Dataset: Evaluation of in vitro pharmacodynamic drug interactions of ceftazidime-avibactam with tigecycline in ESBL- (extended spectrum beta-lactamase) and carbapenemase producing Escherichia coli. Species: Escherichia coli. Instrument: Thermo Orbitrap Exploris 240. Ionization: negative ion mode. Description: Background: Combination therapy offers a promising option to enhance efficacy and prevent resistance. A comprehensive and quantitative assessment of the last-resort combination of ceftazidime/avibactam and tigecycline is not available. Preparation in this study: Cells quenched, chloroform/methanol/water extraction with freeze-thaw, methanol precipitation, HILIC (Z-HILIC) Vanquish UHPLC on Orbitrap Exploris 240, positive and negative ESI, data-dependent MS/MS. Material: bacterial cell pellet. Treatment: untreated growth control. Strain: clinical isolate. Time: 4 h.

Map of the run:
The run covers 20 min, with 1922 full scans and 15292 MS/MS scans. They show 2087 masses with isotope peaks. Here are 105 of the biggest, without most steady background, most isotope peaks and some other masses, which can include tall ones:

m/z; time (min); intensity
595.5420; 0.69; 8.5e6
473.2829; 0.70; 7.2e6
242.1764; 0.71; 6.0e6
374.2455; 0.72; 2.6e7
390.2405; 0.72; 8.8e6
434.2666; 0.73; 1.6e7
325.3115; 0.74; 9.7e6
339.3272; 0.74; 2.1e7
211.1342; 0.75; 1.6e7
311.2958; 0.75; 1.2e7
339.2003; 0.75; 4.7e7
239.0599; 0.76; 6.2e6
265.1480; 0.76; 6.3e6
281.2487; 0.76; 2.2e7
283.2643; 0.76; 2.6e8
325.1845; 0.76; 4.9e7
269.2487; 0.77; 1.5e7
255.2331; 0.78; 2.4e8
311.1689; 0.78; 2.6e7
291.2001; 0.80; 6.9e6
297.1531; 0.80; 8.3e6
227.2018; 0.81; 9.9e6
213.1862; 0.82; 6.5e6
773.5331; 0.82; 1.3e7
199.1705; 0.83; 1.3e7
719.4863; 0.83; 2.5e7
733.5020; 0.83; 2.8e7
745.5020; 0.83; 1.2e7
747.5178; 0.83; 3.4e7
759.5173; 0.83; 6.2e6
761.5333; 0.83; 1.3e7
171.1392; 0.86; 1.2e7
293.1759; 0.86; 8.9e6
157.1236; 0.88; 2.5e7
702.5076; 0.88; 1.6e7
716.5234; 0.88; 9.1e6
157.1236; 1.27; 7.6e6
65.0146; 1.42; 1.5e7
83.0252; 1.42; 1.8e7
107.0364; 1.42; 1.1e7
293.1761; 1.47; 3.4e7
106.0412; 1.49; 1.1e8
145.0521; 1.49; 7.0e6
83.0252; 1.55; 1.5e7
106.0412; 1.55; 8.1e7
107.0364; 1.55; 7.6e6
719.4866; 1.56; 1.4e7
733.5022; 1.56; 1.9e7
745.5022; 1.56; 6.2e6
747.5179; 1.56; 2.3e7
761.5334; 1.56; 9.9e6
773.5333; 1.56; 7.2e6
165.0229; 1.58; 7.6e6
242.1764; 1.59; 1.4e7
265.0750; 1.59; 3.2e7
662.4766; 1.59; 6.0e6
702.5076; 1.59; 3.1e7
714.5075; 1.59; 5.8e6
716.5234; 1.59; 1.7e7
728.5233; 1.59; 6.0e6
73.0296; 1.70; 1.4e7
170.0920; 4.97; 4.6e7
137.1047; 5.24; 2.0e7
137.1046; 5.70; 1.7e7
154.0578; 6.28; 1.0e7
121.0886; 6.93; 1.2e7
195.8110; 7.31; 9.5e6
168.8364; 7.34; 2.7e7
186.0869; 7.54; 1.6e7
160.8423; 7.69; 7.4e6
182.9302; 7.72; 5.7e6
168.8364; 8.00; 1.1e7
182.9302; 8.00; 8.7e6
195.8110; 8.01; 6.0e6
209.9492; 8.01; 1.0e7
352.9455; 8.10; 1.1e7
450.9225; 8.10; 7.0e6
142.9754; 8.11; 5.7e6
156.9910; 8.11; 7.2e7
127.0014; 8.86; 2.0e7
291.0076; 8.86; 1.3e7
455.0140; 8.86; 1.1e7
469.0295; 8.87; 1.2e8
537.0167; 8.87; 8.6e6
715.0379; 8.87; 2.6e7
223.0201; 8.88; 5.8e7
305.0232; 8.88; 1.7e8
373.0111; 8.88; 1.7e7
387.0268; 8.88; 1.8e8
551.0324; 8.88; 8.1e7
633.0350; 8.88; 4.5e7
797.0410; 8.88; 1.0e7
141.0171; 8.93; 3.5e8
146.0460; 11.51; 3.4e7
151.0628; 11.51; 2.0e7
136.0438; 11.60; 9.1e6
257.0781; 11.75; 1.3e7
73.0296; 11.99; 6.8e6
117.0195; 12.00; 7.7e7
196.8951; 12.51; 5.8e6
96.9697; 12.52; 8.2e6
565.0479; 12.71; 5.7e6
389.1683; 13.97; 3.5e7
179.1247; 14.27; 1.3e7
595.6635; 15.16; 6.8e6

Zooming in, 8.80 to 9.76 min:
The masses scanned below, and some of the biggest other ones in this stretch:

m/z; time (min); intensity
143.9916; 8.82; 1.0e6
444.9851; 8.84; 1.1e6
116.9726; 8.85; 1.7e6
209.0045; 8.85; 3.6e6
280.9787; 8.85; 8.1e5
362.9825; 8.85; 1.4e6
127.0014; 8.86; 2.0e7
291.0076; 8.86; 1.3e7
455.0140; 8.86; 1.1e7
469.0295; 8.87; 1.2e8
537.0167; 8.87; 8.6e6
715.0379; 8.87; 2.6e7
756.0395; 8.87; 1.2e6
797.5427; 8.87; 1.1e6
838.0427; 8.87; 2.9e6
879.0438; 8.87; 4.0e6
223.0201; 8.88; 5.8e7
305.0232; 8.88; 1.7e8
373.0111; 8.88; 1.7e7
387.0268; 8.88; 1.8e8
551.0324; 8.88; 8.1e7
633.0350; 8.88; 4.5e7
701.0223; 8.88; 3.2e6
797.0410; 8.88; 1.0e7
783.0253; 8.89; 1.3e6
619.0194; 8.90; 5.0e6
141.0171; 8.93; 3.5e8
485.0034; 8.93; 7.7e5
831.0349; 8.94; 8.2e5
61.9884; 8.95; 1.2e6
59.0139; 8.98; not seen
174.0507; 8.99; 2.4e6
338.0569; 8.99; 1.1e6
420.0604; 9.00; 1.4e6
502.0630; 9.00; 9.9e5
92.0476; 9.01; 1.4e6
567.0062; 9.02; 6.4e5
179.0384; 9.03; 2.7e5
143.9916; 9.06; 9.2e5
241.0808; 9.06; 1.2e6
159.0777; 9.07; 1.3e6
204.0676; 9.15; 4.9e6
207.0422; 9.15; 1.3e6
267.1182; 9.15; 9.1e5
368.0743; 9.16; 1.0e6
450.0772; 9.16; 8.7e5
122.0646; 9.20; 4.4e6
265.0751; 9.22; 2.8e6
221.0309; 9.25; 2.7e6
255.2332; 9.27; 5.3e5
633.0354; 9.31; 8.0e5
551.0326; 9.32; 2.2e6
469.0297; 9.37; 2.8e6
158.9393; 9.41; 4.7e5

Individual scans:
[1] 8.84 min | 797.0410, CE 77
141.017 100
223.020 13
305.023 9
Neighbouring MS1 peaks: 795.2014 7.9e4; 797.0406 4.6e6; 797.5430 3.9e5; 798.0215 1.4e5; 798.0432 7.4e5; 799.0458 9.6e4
Probably not a sample metabolite as such: salt cluster ion, C20H30O20Na9-. (p = 0.82)

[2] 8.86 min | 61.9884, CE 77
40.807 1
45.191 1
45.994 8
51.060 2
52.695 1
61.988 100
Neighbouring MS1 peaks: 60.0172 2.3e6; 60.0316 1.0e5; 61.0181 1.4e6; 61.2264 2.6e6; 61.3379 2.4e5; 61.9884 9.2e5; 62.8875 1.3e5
Ion formula NO3-; adduct and structure open. Possibly formed in the source.

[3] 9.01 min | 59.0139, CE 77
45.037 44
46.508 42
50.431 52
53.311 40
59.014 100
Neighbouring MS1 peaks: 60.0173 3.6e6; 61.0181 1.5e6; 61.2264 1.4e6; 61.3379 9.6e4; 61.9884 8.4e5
Ion formula C2H3O2-; adduct and structure open. A better scan would help confirm this. Some main peaks are unassigned, so the spectrum may be mixed.

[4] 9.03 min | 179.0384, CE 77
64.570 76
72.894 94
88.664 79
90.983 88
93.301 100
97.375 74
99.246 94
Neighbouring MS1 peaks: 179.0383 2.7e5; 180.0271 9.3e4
Tentative composition C6H11O4S-. A better scan would help confirm this. Some main peaks are unassigned, so the spectrum may be mixed.

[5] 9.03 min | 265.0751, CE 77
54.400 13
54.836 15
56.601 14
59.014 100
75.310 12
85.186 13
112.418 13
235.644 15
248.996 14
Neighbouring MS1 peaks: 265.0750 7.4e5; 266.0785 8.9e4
Ion formula C10H17O6S-; adduct and structure open. A better scan would help confirm this. Some main peaks are unassigned, so the spectrum may be mixed.

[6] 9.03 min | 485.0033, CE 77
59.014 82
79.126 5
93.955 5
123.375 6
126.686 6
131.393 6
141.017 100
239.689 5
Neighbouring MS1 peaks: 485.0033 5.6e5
Probably not a sample metabolite as such: salt cluster ion, C12H18O12Na4K-. A better scan would help confirm this. (p = 0.80)

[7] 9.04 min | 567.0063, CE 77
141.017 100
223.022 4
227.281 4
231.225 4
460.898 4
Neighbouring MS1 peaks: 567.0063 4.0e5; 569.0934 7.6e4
Probably not a sample metabolite as such: salt cluster ion, C12H21O16PNa5-. A better scan would help confirm this. (p = 0.74)

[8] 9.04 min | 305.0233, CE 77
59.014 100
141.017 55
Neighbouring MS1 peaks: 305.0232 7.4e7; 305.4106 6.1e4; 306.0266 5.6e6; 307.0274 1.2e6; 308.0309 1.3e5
Probably not a sample metabolite as such: salt cluster ion, C8H12O8Na3-. (p = 0.97)

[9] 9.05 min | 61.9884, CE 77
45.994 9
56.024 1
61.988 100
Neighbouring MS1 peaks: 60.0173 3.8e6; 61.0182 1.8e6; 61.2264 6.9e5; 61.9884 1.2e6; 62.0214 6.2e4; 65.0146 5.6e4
Ion formula NO3-; adduct and structure open. Possibly formed in the source.

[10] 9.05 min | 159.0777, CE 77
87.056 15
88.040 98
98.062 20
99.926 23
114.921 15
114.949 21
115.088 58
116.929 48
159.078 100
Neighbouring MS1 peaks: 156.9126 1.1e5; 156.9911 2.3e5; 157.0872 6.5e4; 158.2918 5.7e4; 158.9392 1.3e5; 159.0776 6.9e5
[M-H]- of C6H12N2O3; probably alanyl-L-alanine, CC(N)C(=O)NC(C)C(=O)O or a near isomer. (p = 0.84). Likely class: Carboxylic acids and derivatives.
Assigned peaks:
159.078 C6H11N2O3- (precursor)
115.088 C5H11N2O- (loss of CO2)
98.062 C5H8NO- (loss of CH3NO2)
88.040 C3H6NO2- (loss of C3H5NO)
87.056 C3H7N2O- (loss of C3H4O2)

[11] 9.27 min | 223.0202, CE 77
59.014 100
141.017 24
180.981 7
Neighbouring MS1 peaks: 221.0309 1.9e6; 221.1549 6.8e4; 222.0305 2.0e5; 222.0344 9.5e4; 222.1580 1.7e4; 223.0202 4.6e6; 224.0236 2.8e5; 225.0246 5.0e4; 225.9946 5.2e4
Probably not a sample metabolite as such: salt cluster ion, C6H9O6Na2-. (p = 0.97)

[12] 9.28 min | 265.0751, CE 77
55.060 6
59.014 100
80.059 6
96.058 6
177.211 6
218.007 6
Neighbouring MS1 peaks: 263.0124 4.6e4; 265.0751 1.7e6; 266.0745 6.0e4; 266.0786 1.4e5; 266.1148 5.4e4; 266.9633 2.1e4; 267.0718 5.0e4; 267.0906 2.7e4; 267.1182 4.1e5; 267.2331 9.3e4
Likely formula C10H18O6S ([M-H]-, ion C10H17O6S-). A better scan would help confirm this. (p = 0.71).
Assigned peaks:
59.014 C2H3O2-

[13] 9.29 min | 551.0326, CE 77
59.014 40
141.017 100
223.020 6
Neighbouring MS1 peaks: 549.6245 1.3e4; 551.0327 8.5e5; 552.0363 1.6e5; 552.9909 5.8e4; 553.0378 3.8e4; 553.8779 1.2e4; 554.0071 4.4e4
Probably not a sample metabolite as such: salt cluster ion, C14H21O14Na6-. (p = 0.94)

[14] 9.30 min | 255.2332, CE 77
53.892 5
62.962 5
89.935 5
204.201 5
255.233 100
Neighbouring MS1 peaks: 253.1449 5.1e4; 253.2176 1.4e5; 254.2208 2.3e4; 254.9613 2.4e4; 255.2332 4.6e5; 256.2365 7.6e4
Ion formula C16H31O2-; adduct and structure open.

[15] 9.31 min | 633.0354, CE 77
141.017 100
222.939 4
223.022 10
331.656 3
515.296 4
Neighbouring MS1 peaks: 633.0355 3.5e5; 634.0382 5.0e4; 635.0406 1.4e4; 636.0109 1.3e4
Probably not a sample metabolite as such: salt cluster ion, C16H24O16Na7-. (p = 0.73)

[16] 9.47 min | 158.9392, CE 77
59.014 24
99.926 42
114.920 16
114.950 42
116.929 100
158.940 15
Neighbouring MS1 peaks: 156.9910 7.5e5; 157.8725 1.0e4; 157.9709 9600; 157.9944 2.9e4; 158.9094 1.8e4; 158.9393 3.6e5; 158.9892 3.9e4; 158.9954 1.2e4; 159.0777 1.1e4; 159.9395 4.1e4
Reads as inorganic or metal-containing ion. (p = 0.80)

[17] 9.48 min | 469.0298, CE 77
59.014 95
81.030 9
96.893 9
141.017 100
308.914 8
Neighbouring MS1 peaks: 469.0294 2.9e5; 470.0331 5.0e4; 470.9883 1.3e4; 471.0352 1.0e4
Probably not a sample metabolite as such: salt cluster ion, C12H18O12Na5-. A better scan would help confirm this. (p = 0.71)

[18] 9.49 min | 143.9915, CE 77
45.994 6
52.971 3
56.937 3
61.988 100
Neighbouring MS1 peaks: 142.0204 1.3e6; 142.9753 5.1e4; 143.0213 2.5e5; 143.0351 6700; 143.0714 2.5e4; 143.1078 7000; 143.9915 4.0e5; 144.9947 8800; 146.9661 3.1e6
Probably not a sample metabolite as such: salt cluster ion, C2H3NO5Na-. A better scan would help confirm this. (p = 0.95)

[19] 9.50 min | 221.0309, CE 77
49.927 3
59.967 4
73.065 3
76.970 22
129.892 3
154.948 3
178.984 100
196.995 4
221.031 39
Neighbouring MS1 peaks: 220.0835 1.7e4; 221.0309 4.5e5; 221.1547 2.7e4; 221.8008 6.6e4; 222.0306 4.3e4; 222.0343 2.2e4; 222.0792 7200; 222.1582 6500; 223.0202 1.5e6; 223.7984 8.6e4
Reads as inorganic or metal-containing ion. (p = 0.80)

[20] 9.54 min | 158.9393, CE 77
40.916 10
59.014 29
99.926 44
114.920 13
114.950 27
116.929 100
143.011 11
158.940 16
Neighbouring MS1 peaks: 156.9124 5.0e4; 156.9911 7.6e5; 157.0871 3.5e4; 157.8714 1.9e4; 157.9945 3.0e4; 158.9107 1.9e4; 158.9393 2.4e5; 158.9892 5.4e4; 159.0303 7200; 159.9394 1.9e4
Reads as inorganic or metal-containing ion. (p = 0.80)

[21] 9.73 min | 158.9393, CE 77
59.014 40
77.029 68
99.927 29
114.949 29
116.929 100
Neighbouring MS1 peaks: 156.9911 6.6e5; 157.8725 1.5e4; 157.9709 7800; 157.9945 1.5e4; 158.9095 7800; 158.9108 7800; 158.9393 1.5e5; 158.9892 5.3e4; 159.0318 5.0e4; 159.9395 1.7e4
Reads as inorganic or metal-containing ion. (p = 0.80)

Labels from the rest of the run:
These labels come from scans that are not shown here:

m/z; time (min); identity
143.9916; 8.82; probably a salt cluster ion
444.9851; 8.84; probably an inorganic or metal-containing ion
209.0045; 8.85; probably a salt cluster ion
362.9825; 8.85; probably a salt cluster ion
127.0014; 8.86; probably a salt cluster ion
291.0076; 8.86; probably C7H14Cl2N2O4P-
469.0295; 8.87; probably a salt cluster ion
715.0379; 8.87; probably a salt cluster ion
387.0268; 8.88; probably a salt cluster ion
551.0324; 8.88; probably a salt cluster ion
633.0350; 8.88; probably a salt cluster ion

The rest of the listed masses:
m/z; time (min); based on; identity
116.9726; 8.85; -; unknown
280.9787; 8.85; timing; probably [M+Cl]- of the molecule that gives 291.0076 (C6H13Cl2N2O2P)
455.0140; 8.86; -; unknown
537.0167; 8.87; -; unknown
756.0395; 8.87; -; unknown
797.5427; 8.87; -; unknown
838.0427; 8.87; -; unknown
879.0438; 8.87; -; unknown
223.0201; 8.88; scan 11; probably a salt cluster ion
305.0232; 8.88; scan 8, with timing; probably [M+CH3COO]- of the molecule that gives 291.0076 (C6H13Cl2N2O2P)
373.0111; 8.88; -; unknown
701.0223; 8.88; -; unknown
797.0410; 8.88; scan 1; probably a salt cluster ion
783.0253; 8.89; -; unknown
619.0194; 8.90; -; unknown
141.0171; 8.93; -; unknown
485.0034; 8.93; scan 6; probably a salt cluster ion
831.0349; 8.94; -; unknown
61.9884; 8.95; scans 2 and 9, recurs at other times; probably NO3- (perhaps background, or a peak's tail)
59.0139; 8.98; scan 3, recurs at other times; probably C2H3O2- (the spectrum may be mixed) (not in the survey scan, so doubtful) (perhaps background, or a peak's tail)
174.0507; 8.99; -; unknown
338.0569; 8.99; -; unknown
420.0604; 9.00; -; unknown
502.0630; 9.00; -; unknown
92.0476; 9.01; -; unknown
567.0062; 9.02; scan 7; probably a salt cluster ion
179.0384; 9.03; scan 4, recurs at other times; tentatively C6H11O4S- (the spectrum may be mixed) (perhaps background, or a peak's tail)
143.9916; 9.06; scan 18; probably a salt cluster ion
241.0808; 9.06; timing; probably [M-H+CH3COONa]- of the molecule that gives 159.0777 (likely alanyl-L-alanine or an isomer)
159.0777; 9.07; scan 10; likely alanyl-L-alanine or an isomer, C6H12N2O3 [M-H]-
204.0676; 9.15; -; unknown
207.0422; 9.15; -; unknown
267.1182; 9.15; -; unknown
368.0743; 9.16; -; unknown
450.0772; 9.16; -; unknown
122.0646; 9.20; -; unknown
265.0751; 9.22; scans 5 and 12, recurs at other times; probably C10H18O6S [M-H]- (perhaps background, or a peak's tail)
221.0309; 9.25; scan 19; probably an inorganic or metal-containing ion
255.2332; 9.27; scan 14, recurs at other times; probably C16H31O2- (perhaps background, or a peak's tail)
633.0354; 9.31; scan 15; probably a salt cluster ion
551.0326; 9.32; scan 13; probably a salt cluster ion
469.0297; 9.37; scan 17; probably a salt cluster ion
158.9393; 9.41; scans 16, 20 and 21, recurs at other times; probably an inorganic or metal-containing ion (perhaps background, or a peak's tail)

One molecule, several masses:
- At 8.86 min, 3 masses probably come from one molecule, C6H13Cl2N2O2P: 291.0076 [M+HCOO]-, 305.0232 [M+CH3COO]- and 280.9787 [M+Cl]-.
- At 9.07 min, 2 masses probably come from one molecule, likely alanyl-L-alanine or an isomer (C6H12N2O3): 159.0777 [M-H]- and 241.0808 [M-H+CH3COONa]-.